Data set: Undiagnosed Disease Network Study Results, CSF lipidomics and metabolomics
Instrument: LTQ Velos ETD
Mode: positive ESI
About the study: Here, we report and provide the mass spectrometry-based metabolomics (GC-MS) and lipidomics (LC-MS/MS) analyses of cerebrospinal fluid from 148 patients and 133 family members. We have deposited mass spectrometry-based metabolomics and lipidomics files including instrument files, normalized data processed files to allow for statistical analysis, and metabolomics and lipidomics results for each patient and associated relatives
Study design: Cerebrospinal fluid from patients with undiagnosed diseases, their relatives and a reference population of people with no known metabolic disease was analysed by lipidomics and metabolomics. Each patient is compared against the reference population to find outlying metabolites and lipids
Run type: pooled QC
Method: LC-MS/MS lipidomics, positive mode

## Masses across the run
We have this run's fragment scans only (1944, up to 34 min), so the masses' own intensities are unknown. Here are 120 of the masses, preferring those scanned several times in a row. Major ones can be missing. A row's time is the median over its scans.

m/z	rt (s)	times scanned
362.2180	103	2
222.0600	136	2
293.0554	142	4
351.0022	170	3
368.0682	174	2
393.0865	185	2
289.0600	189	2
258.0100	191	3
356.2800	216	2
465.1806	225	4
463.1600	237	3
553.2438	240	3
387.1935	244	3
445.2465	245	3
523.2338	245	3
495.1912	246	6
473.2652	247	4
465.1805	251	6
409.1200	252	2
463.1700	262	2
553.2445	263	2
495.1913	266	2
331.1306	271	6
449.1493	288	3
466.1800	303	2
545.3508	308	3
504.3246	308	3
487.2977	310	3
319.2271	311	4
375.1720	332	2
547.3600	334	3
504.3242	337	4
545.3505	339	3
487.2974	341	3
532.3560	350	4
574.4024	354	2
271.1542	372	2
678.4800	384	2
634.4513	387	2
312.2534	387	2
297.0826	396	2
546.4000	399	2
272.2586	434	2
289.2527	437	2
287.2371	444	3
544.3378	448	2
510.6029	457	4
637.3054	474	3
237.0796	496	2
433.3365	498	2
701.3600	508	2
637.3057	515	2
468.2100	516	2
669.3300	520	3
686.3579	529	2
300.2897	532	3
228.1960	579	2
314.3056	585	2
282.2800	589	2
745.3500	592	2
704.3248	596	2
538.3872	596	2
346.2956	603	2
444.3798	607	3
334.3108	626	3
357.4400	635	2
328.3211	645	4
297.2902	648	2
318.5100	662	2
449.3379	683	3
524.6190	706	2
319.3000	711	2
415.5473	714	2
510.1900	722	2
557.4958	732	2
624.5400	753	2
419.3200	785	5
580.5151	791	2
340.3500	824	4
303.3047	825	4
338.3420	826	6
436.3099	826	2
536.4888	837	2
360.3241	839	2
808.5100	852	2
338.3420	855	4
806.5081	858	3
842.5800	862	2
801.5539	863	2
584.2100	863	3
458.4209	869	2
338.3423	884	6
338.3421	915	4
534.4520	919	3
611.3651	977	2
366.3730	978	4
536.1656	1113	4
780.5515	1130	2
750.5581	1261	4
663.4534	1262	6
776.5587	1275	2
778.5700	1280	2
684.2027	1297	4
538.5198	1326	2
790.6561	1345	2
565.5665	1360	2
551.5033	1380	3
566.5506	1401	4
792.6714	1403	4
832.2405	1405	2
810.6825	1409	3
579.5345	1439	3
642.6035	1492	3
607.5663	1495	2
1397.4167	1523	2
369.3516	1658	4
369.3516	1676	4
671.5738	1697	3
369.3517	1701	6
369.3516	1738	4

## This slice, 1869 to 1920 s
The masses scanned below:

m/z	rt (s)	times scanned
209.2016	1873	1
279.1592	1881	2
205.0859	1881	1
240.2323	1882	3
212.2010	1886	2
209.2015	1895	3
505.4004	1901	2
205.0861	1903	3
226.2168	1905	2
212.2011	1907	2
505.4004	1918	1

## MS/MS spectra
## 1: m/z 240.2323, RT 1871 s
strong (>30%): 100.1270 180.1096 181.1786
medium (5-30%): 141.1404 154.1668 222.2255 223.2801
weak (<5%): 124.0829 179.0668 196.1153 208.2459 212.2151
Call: Best ion formula, uncertain: C15H30NO+. A better scan would help confirm this.

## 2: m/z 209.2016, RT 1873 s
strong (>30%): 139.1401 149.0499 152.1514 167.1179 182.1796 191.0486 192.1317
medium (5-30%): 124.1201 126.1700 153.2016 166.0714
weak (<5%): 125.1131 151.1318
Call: Likely siloxane background ion. A better scan would help confirm this. Estimated probability 0.93.

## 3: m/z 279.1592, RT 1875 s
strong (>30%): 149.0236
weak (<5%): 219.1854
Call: Ion C16H23O4+, likely [M+H]+ of C16H22O4; structure open. Estimated probability 0.78. Likely class: Benzene and substituted derivatives.
Ranked candidates for C16H22O4 [M+H]+: Dibutyl phthalate, CCCCOC(=O)c1ccccc1C(=O)OCCCC: 30%; Diisobutyl phthalate, CC(C)COC(=O)c1ccccc1C(=O)OCC(C)C: 7%; Octyl hydrogen phthalate, CCCCCCCCOC(=O)c1ccccc1C(=O)O: 7%; other: 56%
Peak formulas, by exact mass: m/z 149.0236 C8H5O3+

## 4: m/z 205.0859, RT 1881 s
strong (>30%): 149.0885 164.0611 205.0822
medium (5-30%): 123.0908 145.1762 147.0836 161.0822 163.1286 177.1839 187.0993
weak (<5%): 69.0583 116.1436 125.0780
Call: Best ion formula, uncertain: C12H13O3+. A better scan would help confirm this. Much of the strong signal is not assigned to this ion.

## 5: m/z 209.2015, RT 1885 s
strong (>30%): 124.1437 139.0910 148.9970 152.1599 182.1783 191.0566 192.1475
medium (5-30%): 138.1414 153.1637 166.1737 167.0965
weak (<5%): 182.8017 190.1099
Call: Best ion formula, uncertain: C13H25N2+.

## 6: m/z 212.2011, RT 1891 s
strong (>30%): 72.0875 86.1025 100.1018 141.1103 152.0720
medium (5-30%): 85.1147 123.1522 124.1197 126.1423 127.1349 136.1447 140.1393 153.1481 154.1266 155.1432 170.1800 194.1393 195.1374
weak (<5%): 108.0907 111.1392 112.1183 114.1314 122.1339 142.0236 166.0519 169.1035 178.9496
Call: Best ion formula, uncertain: C13H26NO+. Much of the strong signal is not assigned to this ion.

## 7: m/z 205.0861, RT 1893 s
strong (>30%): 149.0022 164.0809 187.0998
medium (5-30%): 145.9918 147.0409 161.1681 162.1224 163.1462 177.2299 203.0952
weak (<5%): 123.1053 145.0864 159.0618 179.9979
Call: The ion is C12H13O3+. A better scan would help confirm this. Much of the strong signal is not assigned to this ion.

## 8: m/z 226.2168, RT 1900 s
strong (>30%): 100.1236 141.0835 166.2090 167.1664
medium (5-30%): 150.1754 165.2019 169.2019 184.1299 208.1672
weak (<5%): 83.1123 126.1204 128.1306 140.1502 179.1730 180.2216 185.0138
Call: Best ion formula, uncertain: C14H28NO+. A better scan would help confirm this.

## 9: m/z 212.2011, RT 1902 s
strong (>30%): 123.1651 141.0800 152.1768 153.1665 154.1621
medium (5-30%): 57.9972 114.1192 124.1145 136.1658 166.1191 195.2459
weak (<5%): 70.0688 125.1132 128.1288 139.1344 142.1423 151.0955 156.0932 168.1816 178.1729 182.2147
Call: Best ion formula, uncertain: C13H26NO+.

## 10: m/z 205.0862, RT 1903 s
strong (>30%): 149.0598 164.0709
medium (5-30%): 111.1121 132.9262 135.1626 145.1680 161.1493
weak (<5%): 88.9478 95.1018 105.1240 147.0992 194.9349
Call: Best ion formula, uncertain: C12H13O3+. Estimated probability 0.79.
Peak formulas, by exact mass: m/z 149.0598 C9H9O2+ (loss of C3H4O)

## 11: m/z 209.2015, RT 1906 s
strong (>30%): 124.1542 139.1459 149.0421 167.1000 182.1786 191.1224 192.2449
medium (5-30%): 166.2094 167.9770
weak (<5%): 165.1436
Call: Best ion formula, uncertain: C13H25N2+. A better scan would help confirm this.

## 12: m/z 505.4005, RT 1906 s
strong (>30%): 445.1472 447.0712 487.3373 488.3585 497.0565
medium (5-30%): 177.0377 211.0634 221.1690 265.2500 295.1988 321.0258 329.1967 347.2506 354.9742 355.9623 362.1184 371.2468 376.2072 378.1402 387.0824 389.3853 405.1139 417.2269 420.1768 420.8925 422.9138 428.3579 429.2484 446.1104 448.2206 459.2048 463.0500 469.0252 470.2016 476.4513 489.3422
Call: Best ion formula, uncertain: C30H53N2O4+. A better scan would help confirm this.

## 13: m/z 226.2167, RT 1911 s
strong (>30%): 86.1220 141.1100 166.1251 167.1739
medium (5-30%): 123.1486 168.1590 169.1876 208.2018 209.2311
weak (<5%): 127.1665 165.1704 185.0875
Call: Best ion formula, uncertain: C14H28NO+. A better scan would help confirm this. Much of the strong signal is not assigned to this ion.

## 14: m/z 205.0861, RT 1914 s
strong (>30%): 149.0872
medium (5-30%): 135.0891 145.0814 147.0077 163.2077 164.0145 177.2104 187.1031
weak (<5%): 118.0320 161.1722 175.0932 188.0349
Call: The ion is C12H13O3+. A better scan would help confirm this. Much of the strong signal is not assigned to this ion.

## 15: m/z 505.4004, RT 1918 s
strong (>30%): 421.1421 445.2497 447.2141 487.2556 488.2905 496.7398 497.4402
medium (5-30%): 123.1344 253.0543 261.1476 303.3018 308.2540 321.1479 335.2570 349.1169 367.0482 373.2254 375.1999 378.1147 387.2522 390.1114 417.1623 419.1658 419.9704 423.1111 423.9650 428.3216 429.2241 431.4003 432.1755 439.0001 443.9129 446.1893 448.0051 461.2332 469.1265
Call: Best ion formula, uncertain: C30H53N2O4+. A better scan would help confirm this. Much of the strong signal is not assigned to this ion.

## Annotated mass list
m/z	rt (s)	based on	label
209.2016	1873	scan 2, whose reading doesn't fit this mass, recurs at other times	unknown (perhaps background, or a peak's tail)
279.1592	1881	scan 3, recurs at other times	probably C16H22O4 [M+H]+ (perhaps background, or a peak's tail)
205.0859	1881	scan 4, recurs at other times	tentatively C12H13O3+ (the spectrum may be mixed) (perhaps background, or a peak's tail)
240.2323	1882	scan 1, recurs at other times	tentatively C15H30NO+ (perhaps background, or a peak's tail)
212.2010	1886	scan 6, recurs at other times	tentatively C13H26NO+ (the spectrum may be mixed) (perhaps background, or a peak's tail)
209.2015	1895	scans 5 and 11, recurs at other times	tentatively C13H25N2+ (perhaps background, or a peak's tail)
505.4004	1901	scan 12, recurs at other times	tentatively C30H53N2O4+ (perhaps background, or a peak's tail)
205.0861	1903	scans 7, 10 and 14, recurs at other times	probably C12H13O3+ (the spectrum may be mixed) (perhaps background, or a peak's tail)
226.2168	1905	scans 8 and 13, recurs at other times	tentatively C14H28NO+ (perhaps background, or a peak's tail)
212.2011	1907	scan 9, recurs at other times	tentatively C13H26NO+ (perhaps background, or a peak's tail)
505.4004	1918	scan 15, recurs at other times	tentatively C30H53N2O4+ (the spectrum may be mixed) (perhaps background, or a peak's tail)